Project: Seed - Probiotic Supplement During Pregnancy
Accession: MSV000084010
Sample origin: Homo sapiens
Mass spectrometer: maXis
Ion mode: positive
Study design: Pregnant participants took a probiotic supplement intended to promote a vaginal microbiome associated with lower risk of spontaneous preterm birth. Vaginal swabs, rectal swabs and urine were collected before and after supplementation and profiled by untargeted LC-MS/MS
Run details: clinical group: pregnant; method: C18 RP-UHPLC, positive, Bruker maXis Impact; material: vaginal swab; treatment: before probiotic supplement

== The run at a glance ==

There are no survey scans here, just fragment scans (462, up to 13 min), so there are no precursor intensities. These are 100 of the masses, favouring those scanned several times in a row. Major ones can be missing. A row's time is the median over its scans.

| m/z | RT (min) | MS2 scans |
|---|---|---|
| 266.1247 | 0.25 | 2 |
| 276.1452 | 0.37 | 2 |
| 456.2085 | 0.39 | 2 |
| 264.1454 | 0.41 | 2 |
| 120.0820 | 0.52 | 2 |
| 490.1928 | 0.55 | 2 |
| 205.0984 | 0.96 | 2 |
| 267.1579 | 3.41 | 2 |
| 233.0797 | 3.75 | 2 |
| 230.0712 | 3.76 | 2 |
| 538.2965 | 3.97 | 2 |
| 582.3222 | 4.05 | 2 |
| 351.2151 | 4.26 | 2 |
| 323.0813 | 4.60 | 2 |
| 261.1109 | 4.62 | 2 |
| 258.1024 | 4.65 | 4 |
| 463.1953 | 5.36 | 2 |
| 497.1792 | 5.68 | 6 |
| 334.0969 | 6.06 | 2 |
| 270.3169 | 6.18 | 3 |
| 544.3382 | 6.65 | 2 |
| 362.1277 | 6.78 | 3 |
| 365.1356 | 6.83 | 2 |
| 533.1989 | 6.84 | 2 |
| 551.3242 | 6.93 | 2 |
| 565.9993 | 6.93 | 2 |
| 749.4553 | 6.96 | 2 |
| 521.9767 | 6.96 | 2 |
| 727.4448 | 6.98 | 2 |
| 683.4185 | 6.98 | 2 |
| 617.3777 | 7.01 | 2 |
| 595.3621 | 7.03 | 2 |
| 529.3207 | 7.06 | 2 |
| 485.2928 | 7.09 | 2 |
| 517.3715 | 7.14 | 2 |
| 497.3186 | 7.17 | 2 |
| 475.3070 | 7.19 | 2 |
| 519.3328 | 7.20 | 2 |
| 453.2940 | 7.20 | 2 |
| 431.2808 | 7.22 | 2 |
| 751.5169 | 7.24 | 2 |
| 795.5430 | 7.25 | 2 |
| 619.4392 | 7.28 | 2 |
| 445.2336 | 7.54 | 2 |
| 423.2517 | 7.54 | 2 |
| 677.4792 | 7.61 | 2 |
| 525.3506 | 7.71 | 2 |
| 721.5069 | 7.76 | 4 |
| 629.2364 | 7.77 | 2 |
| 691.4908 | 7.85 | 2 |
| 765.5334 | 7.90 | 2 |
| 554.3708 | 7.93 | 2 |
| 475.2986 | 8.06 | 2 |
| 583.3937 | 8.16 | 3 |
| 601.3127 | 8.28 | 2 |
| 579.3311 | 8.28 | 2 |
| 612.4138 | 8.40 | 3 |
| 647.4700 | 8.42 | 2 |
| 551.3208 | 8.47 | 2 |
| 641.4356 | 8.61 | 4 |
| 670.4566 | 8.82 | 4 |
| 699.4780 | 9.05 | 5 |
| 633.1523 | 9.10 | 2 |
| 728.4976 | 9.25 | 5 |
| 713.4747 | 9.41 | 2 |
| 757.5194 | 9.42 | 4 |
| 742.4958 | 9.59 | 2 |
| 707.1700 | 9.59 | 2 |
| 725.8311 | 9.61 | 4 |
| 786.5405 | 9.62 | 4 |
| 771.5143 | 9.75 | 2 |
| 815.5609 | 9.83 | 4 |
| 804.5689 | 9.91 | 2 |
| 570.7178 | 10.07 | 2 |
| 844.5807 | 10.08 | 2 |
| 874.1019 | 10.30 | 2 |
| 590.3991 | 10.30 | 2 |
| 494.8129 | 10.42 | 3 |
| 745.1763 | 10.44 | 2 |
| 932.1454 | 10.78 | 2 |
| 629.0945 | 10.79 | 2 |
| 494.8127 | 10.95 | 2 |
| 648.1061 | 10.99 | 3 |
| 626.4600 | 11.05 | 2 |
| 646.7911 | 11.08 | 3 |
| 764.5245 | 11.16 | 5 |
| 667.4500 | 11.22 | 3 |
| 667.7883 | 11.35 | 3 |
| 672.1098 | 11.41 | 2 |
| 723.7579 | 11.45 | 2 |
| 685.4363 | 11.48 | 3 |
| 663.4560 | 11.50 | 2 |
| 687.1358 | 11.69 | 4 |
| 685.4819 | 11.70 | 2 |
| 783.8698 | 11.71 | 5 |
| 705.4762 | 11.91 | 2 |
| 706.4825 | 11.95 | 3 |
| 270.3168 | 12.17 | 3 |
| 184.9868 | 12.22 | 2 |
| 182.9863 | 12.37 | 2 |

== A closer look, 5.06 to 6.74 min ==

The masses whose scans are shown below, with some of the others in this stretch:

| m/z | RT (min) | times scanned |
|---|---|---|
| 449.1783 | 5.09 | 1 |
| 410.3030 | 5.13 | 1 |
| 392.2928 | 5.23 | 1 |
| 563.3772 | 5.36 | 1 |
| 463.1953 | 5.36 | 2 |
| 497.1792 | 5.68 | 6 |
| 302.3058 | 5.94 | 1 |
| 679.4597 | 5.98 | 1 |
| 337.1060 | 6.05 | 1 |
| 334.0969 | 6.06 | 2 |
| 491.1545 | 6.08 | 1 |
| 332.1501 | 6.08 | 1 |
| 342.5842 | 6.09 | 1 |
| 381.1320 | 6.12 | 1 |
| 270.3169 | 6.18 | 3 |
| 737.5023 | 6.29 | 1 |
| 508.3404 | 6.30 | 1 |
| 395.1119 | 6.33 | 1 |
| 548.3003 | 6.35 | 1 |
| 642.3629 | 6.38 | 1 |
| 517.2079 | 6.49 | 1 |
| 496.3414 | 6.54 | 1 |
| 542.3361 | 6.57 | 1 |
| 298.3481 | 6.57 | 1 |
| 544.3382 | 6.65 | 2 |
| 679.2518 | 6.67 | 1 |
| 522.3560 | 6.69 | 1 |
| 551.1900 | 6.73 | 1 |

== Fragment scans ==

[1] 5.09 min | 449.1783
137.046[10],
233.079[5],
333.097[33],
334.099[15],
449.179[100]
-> Tentative composition C21H30NaO9+. This scan alone may not settle the call.
Fragment ions:
  449.179 C21H30NaO9+ (precursor)
  333.097 C15H18NaO7+
  137.046 C4H9O5+

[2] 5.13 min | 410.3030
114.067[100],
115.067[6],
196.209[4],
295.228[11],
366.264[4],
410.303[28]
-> Tentative composition C22H40N3O4+. This ion alone may not settle the call.
Fragment ions:
  410.303 C22H40N3O4+ (precursor)
  295.228 C18H31O3+
  114.067 C4H8N3O+

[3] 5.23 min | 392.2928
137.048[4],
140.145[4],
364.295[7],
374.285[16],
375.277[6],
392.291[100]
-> The ion is C22H38N3O3+. This scan alone may not settle the call.
Ranked candidates for C22H37N3O3 [M+H]+:
  CCCCCC1N=C2NC(CCCCCCCO)CC3CCC(=C1C(=O)O)N23 (in silico) (7%)
  none of these (93%)
Fragment ions:
  392.291 C22H38N3O3+ (precursor)
  374.285 C22H36N3O2+ (loss of H2O)
  364.295 C21H38N3O2+ (loss of CO)
  140.145 C9H18N+

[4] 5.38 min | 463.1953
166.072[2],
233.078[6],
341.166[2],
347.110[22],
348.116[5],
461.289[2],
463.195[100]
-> Likely formula C22H32O9 ([M+Na]+, ion C22H32NaO9+).
Fragment ions:
  463.195 C22H32NaO9+ (precursor)
  347.110 C16H20NaO7+
  233.078 C11H14NaO4+

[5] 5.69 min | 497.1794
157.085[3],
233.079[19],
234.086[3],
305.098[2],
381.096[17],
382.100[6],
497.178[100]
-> Likely formula C25H30O9 ([M+Na]+, ion C25H30NaO9+). Class: Benzene and substituted derivatives.
Fragment ions:
  497.178 C25H30NaO9+ (precursor)
  381.096 C19H18NaO7+
  305.098 C14H18NaO6+

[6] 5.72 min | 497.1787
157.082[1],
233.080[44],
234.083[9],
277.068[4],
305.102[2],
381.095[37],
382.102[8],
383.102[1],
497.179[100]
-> Likely formula C25H30O9 ([M+Na]+, ion C25H30NaO9+).
Fragment ions:
  497.179 C25H30NaO9+ (precursor)
  381.095 C19H18NaO7+
  277.068 C12H14NaO6+

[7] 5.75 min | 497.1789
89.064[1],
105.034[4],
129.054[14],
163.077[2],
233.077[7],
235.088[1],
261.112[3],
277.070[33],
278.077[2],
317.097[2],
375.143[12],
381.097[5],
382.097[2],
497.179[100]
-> Likely formula C25H30O9 ([M+Na]+, ion C25H30NaO9+). Class: Benzene and substituted derivatives.
Fragment ions:
  497.179 C25H30NaO9+ (precursor)
  381.097 C19H18NaO7+
  233.077 C11H14NaO4+
  163.077 C10H11O2+
  105.034 C7H5O+

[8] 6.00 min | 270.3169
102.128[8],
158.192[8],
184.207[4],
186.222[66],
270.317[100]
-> The ion is C18H40N+. Class: Organonitrogen compounds.
Fragment ions:
  270.317 C18H40N+ (precursor)
  186.222 C12H28N+ (loss of C6H12)
  184.207 C12H26N+ (loss of C6H14)
  158.192 C10H24N+
  102.128 C6H16N+

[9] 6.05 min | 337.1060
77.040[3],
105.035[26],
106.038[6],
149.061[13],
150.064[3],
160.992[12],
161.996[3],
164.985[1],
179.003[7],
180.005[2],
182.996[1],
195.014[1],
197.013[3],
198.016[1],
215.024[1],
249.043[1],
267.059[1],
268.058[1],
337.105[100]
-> Likely Diethylene glycol dibenzoate, O=C(OCCOCCOC(=O)c1ccccc1)c1ccccc1 (C18H18O5, [M+Na]+). Class: Benzene and substituted derivatives.
Ranked candidates for C18H18O5 [M+Na]+:
  Diethylene glycol dibenzoate, O=C(OCCOCCOC(=O)c1ccccc1)c1ccccc1 (85%)
  none of these (15%)
Fragment ions:
  337.105 C18H18NaO5+ (precursor)
  149.061 C9H9O2+ (piece *CCOC(=O)c1ccccc1)
  105.035 C7H5O+ benzoyl
  77.040 C6H5+ phenyl

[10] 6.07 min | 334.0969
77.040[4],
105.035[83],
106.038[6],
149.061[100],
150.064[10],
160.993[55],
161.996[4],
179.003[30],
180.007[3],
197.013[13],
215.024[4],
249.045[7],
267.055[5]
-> Formula candidates: C11H21NNaO7S+, score 0.63. The first would be C11H21NO7S as [M+Na]+. Under C11H21NNaO7S+: assigned ions: 267.055 C9H15O7S+, 249.045 C9H13O6S+, 197.013 C5H9O6S+, 179.003 C5H7O5S+, 149.061 C9H9O2+, 105.035 C7H5O+.

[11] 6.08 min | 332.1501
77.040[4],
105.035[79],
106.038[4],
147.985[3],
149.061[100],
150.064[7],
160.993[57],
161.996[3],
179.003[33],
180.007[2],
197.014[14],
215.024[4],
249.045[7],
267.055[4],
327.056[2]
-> Comes out with scan 9, and the two masses fit one molecule, C18H18O5, as [M+Na]+ there and [M+NH4]+ here. Likely Diethylene glycol dibenzoate, O=C(OCCOCCOC(=O)c1ccccc1)c1ccccc1 (C18H18O5, [M+NH4]+). Class: Benzene and substituted derivatives.
Ranked candidates for C18H18O5 [M+NH4]+:
  Diethylene glycol dibenzoate, O=C(OCCOCCOC(=O)c1ccccc1)c1ccccc1 (87%)
  none of these (13%)
Fragment ions:
  149.061 C9H9O2+ (piece *CCOC(=O)c1ccccc1)
  105.035 C7H5O+ benzoyl

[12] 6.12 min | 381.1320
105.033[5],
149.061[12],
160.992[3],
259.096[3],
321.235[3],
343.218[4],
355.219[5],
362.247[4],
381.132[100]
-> Likely Triethylene glycol dibenzoate, O=C(OCCOCCOCCOC(=O)c1ccccc1)c1ccccc1 (C20H22O6, [M+Na]+).
Ranked candidates for C20H22O6 [M+Na]+:
  Triethylene glycol dibenzoate, O=C(OCCOCCOCCOC(=O)c1ccccc1)c1ccccc1 (76%)
  none of these (24%)
Fragment ions:
  381.132 C20H22NaO6+ (precursor)
  149.061 C9H9O2+ (piece *CCOC(=O)c1ccccc1)

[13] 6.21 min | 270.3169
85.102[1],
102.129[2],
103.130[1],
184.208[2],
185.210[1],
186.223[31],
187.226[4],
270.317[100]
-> The ion is C18H40N+. Class: Organonitrogen compounds.
Fragment ions:
  270.317 C18H40N+ (precursor)
  186.223 C12H28N+ (loss of C6H12)
  184.208 C12H26N+ (loss of C6H14)
  102.129 C6H16N+

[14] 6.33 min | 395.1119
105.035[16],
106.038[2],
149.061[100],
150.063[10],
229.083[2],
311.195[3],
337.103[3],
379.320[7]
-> Tentative composition C20H20NaO7+.
Ranked candidates for C20H20O7 [M+Na]+:
  O=C(COCCOC(=O)c1ccccc1)OCCOC(=O)c1ccccc1 (in silico) (15%)
  none of these (85%)
Fragment ions:
  149.061 C9H9O2+
  105.035 C7H5O+

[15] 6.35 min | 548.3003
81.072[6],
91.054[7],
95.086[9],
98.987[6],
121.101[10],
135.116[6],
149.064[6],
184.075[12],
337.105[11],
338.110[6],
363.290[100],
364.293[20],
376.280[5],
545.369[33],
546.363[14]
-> Tentatively the lipid LPS 20:3 (C26H46NO9P, [M+H]+).
Fragment ions:
  363.290 C23H39O3+
  337.105 C13H22O8P+
  135.116 C10H15+
  121.101 C9H13+
  95.086 C7H11+
  91.054 C7H7+

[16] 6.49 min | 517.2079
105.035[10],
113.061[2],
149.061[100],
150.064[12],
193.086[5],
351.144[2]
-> Tentative composition C27H33O10+. Class: Benzene and substituted derivatives. This scan alone may not settle the call.
Ranked candidates for C27H32O10 [M+H]+:
  O=C(CCCC(=O)OCCOCCOC(=O)c1ccccc1)OCCOCCOC(=O)c1ccccc1 (in silico) (12%)
  CC(C)(C(=O)OCCOCCOC(=O)c1ccccc1)C(=O)OCCOCCOC(=O)c1ccccc1 (in silico) (3%)
  none of these (85%)
Fragment ions:
  193.086 C11H13O3+
  149.061 C9H9O2+
  105.035 C7H5O+

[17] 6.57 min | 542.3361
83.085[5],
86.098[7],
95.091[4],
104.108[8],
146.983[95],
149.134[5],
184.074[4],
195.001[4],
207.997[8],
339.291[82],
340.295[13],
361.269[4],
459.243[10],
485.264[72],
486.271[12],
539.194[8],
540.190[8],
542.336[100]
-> Mass differences fit C4H8 to 486.271. By mass alone: 149.134 C11H17+, 104.108 C5H14NO+, 86.098 C5H12N+, 83.085 C6H11+.

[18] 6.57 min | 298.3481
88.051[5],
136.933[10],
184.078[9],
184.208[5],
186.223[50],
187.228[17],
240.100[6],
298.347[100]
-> The ion is C20H44N+. This scan alone may not settle the call.
Fragment ions:
  298.347 C20H44N+ (precursor)
  186.223 C12H28N+
  184.208 C12H26N+

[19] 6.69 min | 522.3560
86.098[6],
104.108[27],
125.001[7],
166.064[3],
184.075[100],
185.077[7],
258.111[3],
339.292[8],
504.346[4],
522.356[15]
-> Level 3: LPC 18:1 | C26H52NO7P | [M+H]+. Double-bond position and branching are not determined.
Fragment ions:
  522.356 C26H53NO7P+ (precursor)
  504.346 C26H51NO6P+ (loss of H2O)
  339.292 C21H39O3+
  125.001 C2H6O4P+
  104.108 C5H14NO+
  86.098 C5H12N+

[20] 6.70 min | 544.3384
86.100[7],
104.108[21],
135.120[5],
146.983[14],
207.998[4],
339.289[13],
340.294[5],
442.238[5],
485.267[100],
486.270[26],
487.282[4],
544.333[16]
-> Elutes with scan 19, and the two masses fit one molecule, C26H52NO7P, as [M+H]+ there and [M+Na]+ here. So this ion is probably C26H52NNaO7P+.
Fragment ions:
  544.333 C26H52NNaO7P+ (precursor)
  487.282 C23H45NaO7P+ (loss of C3H7N)
  485.267 C23H43NaO7P+ (loss of C3H9N)
  442.238 C20H38NNaO6P+
  207.998 C3H8NNaO6P+
  104.108 C5H14NO+

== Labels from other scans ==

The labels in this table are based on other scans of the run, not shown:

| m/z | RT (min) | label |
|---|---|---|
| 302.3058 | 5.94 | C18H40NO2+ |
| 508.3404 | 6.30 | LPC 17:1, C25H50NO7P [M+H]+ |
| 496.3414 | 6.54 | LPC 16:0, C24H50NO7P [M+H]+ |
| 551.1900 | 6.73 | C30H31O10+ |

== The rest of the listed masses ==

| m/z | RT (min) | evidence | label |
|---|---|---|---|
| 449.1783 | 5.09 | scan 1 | tentatively C21H30NaO9+ |
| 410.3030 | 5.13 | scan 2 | tentatively C22H40N3O4+ |
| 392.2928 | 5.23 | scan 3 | probably C22H38N3O3+ |
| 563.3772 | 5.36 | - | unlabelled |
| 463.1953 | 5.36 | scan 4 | probably C22H32O9 [M+Na]+ |
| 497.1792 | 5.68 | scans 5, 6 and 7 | probably C25H30O9 [M+Na]+ |
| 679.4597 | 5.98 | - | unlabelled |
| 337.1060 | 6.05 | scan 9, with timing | probably [M+Na]+ of the molecule that gives 332.1501 (likely Diethylene glycol dibenzoate), usually a lab contaminant |
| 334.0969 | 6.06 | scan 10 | unlabelled |
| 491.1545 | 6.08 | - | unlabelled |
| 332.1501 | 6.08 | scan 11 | likely Diethylene glycol dibenzoate, C18H18O5 [M+NH4]+, usually a lab contaminant |
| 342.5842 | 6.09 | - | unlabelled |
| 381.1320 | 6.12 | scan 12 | likely Triethylene glycol dibenzoate, C20H22O6 [M+Na]+, usually a lab contaminant |
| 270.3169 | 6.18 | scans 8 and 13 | C18H40N+ |
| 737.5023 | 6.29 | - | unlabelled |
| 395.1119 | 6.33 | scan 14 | tentatively C20H20NaO7+ |
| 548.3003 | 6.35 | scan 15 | tentatively LPS 20:3, C26H46NO9P [M+H]+ |
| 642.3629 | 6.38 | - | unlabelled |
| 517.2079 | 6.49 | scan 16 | tentatively C27H33O10+ |
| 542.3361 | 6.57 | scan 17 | unlabelled |
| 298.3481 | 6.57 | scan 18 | probably C20H44N+ |
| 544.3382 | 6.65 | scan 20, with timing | probably [M+Na]+ of the molecule that gives 522.3560 (LPC 18:1) |
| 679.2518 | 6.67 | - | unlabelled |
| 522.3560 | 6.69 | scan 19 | LPC 18:1, C26H52NO7P [M+H]+ |

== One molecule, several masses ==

- At 6.08 min, 2 masses probably come from one molecule, likely Diethylene glycol dibenzoate (C18H18O5), usually a lab contaminant: 332.1501 [M+NH4]+ and 337.1060 [M+Na]+.
- At 6.69 min, 2 masses probably come from one molecule, LPC 18:1 (C26H52NO7P): 522.3560 [M+H]+ and 544.3382 [M+Na]+.